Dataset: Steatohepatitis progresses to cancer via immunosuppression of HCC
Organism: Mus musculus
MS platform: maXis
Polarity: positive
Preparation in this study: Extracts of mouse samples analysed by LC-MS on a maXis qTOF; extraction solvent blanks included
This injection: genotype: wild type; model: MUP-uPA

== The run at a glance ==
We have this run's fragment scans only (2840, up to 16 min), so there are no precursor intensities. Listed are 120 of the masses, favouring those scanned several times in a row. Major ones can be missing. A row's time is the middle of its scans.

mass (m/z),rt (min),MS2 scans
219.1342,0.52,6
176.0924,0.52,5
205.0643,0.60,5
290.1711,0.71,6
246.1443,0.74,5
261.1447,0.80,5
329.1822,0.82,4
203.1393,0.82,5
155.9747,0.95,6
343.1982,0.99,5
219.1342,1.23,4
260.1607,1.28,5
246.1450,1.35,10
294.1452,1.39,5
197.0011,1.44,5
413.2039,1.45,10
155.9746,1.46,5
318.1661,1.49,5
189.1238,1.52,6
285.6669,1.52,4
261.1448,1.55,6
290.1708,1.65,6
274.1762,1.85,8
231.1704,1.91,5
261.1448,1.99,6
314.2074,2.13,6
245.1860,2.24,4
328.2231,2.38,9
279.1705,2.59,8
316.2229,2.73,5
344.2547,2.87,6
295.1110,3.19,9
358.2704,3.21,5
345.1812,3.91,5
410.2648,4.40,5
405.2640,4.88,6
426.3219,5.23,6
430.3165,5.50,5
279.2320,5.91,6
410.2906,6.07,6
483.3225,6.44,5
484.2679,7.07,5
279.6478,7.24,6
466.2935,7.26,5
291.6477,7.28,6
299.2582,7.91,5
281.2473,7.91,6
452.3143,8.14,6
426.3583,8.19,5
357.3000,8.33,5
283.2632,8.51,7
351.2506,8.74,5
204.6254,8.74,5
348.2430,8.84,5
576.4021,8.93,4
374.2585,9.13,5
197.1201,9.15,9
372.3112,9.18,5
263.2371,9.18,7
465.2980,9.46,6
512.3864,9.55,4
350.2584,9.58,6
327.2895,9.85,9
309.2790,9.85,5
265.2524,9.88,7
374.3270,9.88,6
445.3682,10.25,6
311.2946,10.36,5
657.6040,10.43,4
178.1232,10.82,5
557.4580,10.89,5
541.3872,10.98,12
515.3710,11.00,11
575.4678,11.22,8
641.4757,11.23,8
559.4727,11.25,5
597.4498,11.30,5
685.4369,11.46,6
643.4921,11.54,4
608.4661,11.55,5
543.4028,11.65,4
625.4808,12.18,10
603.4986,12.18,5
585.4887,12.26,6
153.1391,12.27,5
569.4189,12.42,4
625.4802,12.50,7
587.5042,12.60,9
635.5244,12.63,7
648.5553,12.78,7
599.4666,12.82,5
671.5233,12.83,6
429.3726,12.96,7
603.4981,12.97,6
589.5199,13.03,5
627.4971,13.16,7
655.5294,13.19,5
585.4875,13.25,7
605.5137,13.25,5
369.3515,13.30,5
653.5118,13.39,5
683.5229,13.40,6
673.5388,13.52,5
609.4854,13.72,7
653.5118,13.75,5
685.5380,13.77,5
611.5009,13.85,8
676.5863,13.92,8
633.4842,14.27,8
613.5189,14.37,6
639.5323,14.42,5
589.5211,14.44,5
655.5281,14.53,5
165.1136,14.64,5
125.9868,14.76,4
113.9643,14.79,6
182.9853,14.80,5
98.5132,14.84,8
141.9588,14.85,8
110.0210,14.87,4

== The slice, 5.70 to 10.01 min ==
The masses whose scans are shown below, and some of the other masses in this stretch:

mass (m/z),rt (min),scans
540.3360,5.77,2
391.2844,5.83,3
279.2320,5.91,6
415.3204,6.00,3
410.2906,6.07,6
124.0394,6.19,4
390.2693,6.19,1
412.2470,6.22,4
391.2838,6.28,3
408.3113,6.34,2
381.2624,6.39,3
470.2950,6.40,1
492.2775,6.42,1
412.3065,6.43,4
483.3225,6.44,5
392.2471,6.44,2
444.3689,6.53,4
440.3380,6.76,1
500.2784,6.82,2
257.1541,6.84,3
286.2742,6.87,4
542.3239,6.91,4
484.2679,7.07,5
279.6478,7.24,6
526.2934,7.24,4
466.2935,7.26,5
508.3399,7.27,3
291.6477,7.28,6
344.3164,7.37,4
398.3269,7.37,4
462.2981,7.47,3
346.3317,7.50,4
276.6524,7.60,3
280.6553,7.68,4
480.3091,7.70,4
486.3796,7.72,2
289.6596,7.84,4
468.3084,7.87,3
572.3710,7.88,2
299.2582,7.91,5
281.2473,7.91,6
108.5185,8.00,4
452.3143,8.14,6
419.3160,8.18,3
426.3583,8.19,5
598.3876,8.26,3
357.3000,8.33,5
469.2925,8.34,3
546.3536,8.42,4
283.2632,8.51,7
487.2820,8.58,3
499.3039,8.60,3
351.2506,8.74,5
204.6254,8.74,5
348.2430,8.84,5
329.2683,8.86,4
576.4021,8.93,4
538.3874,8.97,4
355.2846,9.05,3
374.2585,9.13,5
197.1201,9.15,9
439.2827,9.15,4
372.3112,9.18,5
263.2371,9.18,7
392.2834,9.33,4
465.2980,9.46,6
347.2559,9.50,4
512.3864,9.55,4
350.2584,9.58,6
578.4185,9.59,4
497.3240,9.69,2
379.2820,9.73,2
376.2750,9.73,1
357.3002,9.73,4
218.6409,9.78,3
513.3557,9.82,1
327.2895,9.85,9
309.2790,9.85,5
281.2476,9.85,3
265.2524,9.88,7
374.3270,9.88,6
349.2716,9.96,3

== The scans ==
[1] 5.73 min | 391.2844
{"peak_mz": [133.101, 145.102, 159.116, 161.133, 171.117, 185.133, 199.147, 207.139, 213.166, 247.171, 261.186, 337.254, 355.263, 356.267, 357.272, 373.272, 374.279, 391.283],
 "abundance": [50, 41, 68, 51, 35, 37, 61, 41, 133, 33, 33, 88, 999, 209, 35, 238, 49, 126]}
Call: Ion formula C24H39O4+; adduct and structure open. Class: Steroids and steroid derivatives.
Assigned peaks:
391.283 precursor
355.263 C24H35O2+ (2 H2O lost)
337.254 C24H33O+ (3 H2O lost)
213.166 C16H21+
207.139 C13H19O2+
161.133 C12H17+
145.102 C11H13+
133.101 C10H13+

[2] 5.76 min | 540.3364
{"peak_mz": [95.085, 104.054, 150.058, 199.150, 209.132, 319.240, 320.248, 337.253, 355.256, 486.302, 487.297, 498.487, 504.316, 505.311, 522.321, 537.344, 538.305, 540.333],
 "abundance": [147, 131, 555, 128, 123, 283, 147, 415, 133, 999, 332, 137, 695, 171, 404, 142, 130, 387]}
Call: Ion formula C29H50NO6S+; adduct and structure open. Class: Steroids and steroid derivatives.
Assigned peaks:
540.333 precursor
504.316 C29H46NO4S+ (2 H2O lost)
487.297 C25H45NO6S+•
486.302 C26H46O6S+•
209.132 C16H17+
150.058 C5H12NO2S+
104.054 C4H10NS+
95.085 C7H11+

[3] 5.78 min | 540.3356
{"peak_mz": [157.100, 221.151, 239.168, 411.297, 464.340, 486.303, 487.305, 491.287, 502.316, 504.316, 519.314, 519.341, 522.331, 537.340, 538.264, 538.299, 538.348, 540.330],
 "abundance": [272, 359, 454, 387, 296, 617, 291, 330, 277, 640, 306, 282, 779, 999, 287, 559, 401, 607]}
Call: Neutral losses: 2 H2O to 504.316, 3 H2O to 486.303.

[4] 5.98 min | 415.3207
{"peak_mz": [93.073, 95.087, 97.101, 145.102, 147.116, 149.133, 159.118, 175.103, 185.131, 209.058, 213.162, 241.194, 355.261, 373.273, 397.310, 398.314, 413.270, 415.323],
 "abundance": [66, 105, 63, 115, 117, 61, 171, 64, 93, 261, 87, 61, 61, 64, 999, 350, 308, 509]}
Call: Ion formula C27H43O3+; adduct and structure open.
Assigned peaks:
415.323 precursor
397.310 C27H41O2+ (H2O lost)
373.273 C24H37O3+ (C3H6 lost)
159.118 C12H15+
149.133 C11H17+
145.102 C11H13+
97.101 C7H13+

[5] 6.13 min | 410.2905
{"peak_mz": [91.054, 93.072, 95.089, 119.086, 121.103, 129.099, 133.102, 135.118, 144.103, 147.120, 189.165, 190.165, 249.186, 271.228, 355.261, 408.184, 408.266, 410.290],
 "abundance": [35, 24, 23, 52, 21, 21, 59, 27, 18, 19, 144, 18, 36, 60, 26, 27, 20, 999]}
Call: Ion formula C23H40NO5+; adduct and structure open.
Assigned peaks:
410.290 precursor
271.228 C16H31O3+
249.186 C16H25O2+
189.165 C14H21+
144.103 C7H14NO2+
135.118 C10H15+
133.102 C10H13+
119.086 C9H11+
91.054 C7H7+

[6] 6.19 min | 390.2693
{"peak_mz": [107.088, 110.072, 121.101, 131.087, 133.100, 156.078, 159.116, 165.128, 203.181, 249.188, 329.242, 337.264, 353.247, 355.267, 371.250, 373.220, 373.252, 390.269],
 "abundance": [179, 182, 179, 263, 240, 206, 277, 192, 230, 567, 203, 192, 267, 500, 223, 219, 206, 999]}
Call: Small ions: 165.128 C11H17O+, 131.087 C10H11+, 121.101 C9H13+.

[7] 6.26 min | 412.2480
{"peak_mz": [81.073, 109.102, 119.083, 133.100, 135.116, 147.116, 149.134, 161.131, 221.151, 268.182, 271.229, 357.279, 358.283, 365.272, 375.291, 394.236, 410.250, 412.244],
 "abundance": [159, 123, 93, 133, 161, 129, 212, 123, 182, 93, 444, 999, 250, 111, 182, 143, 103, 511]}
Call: LPE 13:0, C18H38NO7P, [M+H]+; lysophosphatidylethanolamine by its class-specific fragments. The spectrum gives chain length, not branching or attachment site.
Assigned peaks:
412.244 precursor
394.236 C18H37NO6P+ (H2O lost)
149.134 C11H17+
109.102 C8H13+

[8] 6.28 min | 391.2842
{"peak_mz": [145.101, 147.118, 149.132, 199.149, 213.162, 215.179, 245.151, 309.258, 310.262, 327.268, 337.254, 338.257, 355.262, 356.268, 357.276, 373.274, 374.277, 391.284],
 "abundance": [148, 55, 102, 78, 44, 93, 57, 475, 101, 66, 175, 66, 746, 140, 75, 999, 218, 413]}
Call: Tentative: 12-Ketolithocholic acid (C24H38O4, [M+H]+), CC(CCC(=O)O)C1CCC2C3CCC4CC(O)CCC4(C)C3CC(=O)C12C, or a close isomer. Compound class: Lipids and lipid-like molecules > Steroids and steroid derivatives.
Assigned peaks:
391.284 precursor
373.274 C24H37O3+ (H2O lost)
355.262 C24H35O2+ (2 H2O lost)
337.254 C24H33O+ (3 H2O lost)
327.268 C23H35O+ (CH2O2 + H2O lost)
309.258 C23H33+
199.149 C15H19+
145.101 C11H13+

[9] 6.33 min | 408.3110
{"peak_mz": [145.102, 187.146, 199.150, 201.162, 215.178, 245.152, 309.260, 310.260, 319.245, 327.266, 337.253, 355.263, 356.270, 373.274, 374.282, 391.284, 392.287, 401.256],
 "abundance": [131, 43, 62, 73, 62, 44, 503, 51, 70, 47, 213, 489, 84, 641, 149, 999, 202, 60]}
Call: Appears at about the same time as scan 8, and the two masses fit one molecule, C24H38O4, as [M+H]+ there and [M+NH4]+ here. C24H38O4, [M+NH4]+: 12-Ketolithocholic acid or an isomer (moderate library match). CC(CCC(=O)O)C1CCC2C3CCC4CC(O)CCC4(C)C3CC(=O)C12C.
Assigned peaks:
391.284 C24H39O4+ (NH3 lost)
373.274 C24H37O3+ (H2O + NH3 lost)
355.263 C24H35O2+ (2 H2O + NH3 lost)
337.253 C24H33O+
309.260 C23H33+

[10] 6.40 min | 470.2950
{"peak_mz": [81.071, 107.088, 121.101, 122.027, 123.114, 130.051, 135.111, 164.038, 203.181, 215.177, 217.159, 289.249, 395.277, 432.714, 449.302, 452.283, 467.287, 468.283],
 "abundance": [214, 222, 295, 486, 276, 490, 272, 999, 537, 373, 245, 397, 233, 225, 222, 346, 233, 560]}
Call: Best ion formula, uncertain: C25H44NO5S+.

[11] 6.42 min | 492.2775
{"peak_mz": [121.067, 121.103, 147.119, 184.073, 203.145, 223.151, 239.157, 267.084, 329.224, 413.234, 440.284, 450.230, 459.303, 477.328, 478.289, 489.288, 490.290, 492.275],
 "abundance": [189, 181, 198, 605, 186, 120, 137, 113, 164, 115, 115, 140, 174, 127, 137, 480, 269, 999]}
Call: Neutral losses: C3H6 to 450.230.

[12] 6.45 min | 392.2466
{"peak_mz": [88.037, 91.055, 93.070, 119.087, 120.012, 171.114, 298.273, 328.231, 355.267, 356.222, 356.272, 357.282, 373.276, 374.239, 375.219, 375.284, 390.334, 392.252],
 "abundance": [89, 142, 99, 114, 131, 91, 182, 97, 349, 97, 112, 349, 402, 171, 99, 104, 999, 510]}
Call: Small ions: 93.070 C7H9+, 91.055 C7H7+.

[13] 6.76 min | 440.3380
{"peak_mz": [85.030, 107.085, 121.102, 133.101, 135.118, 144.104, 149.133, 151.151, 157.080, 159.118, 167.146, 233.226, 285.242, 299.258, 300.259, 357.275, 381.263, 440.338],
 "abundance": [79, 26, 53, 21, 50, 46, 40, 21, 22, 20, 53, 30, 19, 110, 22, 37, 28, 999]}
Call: Level 3: CAR 18:2;O | C25H45NO5 | [M+H]+. Only the carbons, unsaturation and extra oxygens of the chain are known.
Assigned peaks:
440.338 precursor
381.263 C22H37O5+ (C3H9N lost)
299.258 C18H35O3+
285.242 C17H33O3+
233.226 C17H29+
159.118 C12H15+
149.133 C11H17+
135.118 C10H15+
133.101 C10H13+
121.102 C9H13+
107.085 C8H11+

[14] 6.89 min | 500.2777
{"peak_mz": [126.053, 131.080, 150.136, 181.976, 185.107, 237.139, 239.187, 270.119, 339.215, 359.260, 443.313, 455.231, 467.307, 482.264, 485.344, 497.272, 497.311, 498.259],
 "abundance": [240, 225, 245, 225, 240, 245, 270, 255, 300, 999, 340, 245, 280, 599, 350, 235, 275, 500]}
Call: Level 4: C25H43NO7P+.
Assigned peaks:
359.260 C23H35O3+

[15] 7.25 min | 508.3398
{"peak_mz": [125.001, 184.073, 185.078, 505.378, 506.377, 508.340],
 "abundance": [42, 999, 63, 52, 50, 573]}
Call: Probably LPC 17:1, C25H50NO7P, as [M+H]+.
Assigned peaks:
508.340 precursor
184.073 C5H15NO4P+
125.001 C2H6O4P+

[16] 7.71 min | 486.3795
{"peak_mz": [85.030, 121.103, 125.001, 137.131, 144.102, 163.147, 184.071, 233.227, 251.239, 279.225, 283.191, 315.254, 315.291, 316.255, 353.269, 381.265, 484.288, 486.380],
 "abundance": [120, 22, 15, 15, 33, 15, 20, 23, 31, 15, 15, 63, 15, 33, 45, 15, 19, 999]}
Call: CAR 20:1;O2, C27H51NO6, [M+H]+; acylcarnitine by its class-specific fragments.
Assigned peaks:
486.380 precursor
353.269 C21H37O4+
315.291 C19H39O3+
315.254 C18H35O4+
283.191 C16H27O4+
251.239 C17H31O+
233.227 C17H29+
144.102 C7H14NO2+
85.030 C4H5O2+

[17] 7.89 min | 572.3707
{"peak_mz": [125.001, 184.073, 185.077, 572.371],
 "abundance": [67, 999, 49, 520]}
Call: Ion formula C30H55NO7P+; adduct and structure open. Class: Glycerophospholipids.
Assigned peaks:
572.371 precursor
125.001 C2H6O4P+

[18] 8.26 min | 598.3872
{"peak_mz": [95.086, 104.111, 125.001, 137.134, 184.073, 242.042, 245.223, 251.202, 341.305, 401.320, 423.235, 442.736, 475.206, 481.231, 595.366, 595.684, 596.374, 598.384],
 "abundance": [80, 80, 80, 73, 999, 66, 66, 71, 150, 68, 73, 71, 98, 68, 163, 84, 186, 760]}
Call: Small ions: 137.134 C10H17+, 95.086 C7H11+.

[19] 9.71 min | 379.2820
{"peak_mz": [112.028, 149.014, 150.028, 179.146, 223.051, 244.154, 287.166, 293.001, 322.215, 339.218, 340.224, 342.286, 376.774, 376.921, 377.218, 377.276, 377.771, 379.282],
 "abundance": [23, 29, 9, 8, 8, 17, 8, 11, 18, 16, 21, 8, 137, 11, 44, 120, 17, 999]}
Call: Best ion formula, uncertain: C21H40NaO4+. This ion alone may not settle the call.

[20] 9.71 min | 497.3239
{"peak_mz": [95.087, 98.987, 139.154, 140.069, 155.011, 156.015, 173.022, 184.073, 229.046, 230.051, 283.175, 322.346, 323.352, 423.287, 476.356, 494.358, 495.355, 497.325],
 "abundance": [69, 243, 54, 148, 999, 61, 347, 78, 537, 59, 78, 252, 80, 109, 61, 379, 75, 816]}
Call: Tentatively the lipid LPG O-18:1 (C24H49O8P, [M+H]+).

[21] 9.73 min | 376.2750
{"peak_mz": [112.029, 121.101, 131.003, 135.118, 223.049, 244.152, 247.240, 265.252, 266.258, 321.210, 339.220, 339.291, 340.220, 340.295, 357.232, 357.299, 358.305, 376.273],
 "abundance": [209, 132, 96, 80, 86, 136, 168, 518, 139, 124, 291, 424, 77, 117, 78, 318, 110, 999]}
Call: Small ions: 135.118 C10H15+, 121.101 C9H13+.

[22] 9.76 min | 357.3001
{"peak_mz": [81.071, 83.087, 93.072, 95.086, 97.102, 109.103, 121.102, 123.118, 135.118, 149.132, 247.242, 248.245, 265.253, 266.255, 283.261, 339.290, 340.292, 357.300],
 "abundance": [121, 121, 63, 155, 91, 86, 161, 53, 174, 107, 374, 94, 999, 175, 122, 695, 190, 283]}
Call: C21H40O4, seen as [M+H]+: MG 18:1. The chain is known only by its carbons and double bonds.
Assigned peaks:
357.300 precursor
339.290 C21H39O3+ (H2O lost)
265.253 C18H33O+ (C3H8O3 lost)
247.242 C18H31+
149.132 C11H17+
135.118 C10H15+
121.102 C9H13+
97.102 C7H13+
95.086 C7H11+
81.071 C6H9+

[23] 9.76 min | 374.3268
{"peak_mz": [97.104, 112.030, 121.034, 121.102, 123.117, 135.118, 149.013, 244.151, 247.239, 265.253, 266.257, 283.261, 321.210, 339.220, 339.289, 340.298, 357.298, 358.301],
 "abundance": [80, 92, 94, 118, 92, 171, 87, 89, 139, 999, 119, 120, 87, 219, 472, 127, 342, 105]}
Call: Ion C21H44NO4+, likely [M+NH4]+ of C21H40O4; structure open. Class: Glycerolipids. A better scan would help confirm this.
Assigned peaks:
339.289 C21H39O3+ (H2O + NH3 lost)
265.253 C18H33O+
135.118 C10H15+
123.117 C9H15+
121.102 C9H13+

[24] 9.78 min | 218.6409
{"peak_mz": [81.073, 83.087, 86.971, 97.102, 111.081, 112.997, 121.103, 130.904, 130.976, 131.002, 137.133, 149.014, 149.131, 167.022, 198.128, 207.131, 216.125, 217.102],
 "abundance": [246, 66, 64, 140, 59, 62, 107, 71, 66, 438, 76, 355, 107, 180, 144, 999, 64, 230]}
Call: Unknown.

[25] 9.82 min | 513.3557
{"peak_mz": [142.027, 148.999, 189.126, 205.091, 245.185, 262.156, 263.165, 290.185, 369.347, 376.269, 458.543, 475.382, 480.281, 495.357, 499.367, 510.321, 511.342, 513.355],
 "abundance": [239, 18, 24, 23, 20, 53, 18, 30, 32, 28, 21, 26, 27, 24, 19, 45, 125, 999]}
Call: Best ion formula, uncertain: C30H50NaO5+.
Chance of each structure for C30H50O5 [M+Na]+:
Armatinol b, C=C(CCC(C)C1CCC2C3CC(O)C4(O)CC(O)CCC4(COC(C)=O)C3CCC12C)C(C)C (0.10)
CCC1CC(=O)C(C)(CC(CC(=O)O)C(=O)O)C2CCC3(C)C(C(C)CCCC(C)C)CCC3C12 (0.03)
CC(=O)OC1C2C(CC=C3CC(O)CCC32C)C2CC(O)C(C(C)CCC(C)C(C)C)C2(C)C1O (0.03)
none of these (0.84)
Assigned peaks:
513.355 precursor
263.165 C16H23O3+
189.126 C11H18NaO+
142.027 C6H6O4+•

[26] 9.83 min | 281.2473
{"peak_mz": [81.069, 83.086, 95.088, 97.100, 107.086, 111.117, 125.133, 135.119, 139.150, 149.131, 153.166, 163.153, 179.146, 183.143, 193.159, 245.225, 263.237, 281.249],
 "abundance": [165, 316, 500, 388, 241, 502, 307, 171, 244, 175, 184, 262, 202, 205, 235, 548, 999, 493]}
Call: Ion formula C18H33O2+; adduct and structure open.

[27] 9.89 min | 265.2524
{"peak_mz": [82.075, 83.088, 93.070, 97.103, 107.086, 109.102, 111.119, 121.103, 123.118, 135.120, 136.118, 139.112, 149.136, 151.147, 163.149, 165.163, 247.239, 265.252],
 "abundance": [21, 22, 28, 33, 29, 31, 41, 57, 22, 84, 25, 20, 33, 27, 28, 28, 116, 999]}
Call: Ion formula C18H33O+; adduct and structure open. A better scan would help confirm this.

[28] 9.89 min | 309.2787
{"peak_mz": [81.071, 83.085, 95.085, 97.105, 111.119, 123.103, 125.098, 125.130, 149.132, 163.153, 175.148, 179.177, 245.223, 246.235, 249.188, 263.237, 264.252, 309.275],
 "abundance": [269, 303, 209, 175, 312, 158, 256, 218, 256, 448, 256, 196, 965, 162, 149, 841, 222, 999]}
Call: Neutral losses: C2H6O to 263.237. Small ions: 95.085 C7H11+, 83.085 C6H11+, 81.071 C6H9+.

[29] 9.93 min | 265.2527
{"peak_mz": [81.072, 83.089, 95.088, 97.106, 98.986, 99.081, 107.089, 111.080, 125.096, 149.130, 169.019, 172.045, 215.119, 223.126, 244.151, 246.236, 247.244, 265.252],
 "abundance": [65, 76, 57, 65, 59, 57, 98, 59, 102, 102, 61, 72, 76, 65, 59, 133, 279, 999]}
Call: Ion formula C18H33O+; adduct and structure open.

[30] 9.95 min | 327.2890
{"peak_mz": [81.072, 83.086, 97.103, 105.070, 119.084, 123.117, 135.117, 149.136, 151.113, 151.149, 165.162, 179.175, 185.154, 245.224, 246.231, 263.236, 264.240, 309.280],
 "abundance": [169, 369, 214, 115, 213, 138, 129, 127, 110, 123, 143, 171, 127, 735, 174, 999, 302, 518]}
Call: Best ion formula, uncertain: C20H39O3+. A better scan would help confirm this.

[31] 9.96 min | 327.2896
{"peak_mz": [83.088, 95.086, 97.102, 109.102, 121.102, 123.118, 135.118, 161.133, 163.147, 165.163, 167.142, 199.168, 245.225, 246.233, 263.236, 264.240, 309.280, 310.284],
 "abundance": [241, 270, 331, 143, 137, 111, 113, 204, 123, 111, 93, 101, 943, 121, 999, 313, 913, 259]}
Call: Best ion formula, uncertain: C20H39O3+. A better scan would help confirm this.

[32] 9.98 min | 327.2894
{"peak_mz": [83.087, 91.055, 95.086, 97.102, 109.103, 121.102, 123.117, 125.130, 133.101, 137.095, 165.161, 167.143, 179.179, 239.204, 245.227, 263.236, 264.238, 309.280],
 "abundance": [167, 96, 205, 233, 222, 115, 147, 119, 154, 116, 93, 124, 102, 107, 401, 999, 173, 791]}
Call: Ion C20H39O3+, likely [M+H]+ of C20H38O3; structure open.
Assigned peaks:
309.280 C20H37O2+ (H2O lost)
245.227 C18H29+
167.143 C11H19O+
123.117 C9H15+
121.102 C9H13+
97.102 C7H13+
95.086 C7H11+
91.055 C7H7+
83.087 C6H11+

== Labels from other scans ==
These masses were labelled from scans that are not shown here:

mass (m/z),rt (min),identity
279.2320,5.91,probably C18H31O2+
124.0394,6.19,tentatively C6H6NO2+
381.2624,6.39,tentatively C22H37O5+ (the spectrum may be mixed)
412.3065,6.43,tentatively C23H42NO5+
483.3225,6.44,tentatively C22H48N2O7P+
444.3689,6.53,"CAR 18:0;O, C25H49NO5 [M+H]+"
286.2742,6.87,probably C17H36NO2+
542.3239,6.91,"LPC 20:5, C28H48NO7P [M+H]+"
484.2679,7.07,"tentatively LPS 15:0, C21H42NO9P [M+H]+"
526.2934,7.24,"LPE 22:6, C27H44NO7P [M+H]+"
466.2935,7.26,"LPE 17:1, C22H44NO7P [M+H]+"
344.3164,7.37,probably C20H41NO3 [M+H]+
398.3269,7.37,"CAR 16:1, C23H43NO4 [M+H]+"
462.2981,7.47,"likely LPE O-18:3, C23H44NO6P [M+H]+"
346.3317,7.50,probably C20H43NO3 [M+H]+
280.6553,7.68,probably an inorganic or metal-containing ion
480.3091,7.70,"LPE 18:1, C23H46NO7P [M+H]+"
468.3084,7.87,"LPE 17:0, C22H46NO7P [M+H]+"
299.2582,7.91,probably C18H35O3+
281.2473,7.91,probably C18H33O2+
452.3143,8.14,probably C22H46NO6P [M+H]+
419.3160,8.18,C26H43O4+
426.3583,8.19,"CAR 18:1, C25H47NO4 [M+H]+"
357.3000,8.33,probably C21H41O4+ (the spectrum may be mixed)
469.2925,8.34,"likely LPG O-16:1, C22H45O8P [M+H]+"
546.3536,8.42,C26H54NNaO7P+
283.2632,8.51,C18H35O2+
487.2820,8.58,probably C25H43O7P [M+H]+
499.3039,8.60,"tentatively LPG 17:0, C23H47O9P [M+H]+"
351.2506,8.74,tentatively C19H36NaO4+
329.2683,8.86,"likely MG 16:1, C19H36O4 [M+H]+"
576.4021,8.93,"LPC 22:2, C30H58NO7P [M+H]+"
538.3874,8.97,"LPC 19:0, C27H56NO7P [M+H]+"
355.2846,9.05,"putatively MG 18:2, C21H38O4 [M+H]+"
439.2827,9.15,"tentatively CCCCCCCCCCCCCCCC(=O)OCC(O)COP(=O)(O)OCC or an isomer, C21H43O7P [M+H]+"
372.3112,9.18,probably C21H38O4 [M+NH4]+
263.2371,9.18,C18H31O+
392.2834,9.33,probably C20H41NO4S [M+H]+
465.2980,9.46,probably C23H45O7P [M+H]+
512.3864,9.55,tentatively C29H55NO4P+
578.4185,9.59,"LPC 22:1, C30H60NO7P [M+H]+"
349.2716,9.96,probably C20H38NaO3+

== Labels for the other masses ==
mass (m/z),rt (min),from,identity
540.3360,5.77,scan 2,C29H50NO6S+
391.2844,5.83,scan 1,C24H39O4+
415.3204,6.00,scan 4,C27H43O3+
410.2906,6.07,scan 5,C23H40NO5+
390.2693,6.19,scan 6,unlabelled
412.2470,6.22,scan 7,"LPE 13:0, C18H38NO7P [M+H]+"
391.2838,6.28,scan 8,"tentatively 12-Ketolithocholic acid or an isomer, C24H38O4 [M+H]+"
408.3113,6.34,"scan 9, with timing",probably [M+NH4]+ of the molecule that gives 391.2838 (tentatively 12-Ketolithocholic acid or an isomer)
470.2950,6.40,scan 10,tentatively C25H44NO5S+
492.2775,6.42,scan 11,unlabelled
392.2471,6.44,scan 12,unlabelled
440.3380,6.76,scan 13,"CAR 18:2;O, C25H45NO5 [M+H]+"
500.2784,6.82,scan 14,C25H43NO7P+
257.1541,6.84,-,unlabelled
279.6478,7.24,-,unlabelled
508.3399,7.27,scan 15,"likely LPC 17:1, C25H50NO7P [M+H]+"
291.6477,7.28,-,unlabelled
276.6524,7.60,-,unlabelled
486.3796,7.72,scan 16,"CAR 20:1;O2, C27H51NO6 [M+H]+"
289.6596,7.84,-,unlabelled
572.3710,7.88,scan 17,C30H55NO7P+
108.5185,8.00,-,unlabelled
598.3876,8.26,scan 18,unlabelled
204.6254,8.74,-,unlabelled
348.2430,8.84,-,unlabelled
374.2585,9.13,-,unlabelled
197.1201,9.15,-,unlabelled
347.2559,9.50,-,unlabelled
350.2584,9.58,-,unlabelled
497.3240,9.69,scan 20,"tentatively LPG O-18:1, C24H49O8P [M+H]+"
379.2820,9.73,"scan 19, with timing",probably [M+Na]+ of the molecule that gives 357.3002 (putatively MG 18:1)
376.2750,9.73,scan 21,unlabelled
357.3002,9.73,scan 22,"putatively MG 18:1, C21H40O4 [M+H]+"
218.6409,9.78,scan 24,unlabelled
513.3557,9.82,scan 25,tentatively C30H50NaO5+
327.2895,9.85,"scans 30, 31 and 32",probably C20H38O3 [M+H]+
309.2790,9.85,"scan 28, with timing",probably [M+H-H2O]+ of the molecule that gives 327.2895 (C20H38O3)
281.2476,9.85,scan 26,probably C18H33O2+
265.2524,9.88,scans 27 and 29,probably C18H33O+
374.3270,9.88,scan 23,probably C21H40O4 [M+NH4]+

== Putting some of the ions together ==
- At 6.28 min, 2 masses probably come from one molecule, tentatively 12-Ketolithocholic acid or an isomer (C24H38O4): 391.2838 [M+H]+ and 408.3113 [M+NH4]+.
- At 9.73 min, 2 masses probably come from one molecule, putatively MG 18:1 (C21H40O4): 357.3002 [M+H]+ and 379.2820 [M+Na]+.
- At 9.85 min, 2 masses probably come from one molecule, C20H38O3: 327.2895 [M+H]+ and 309.2790 [M+H-H2O]+.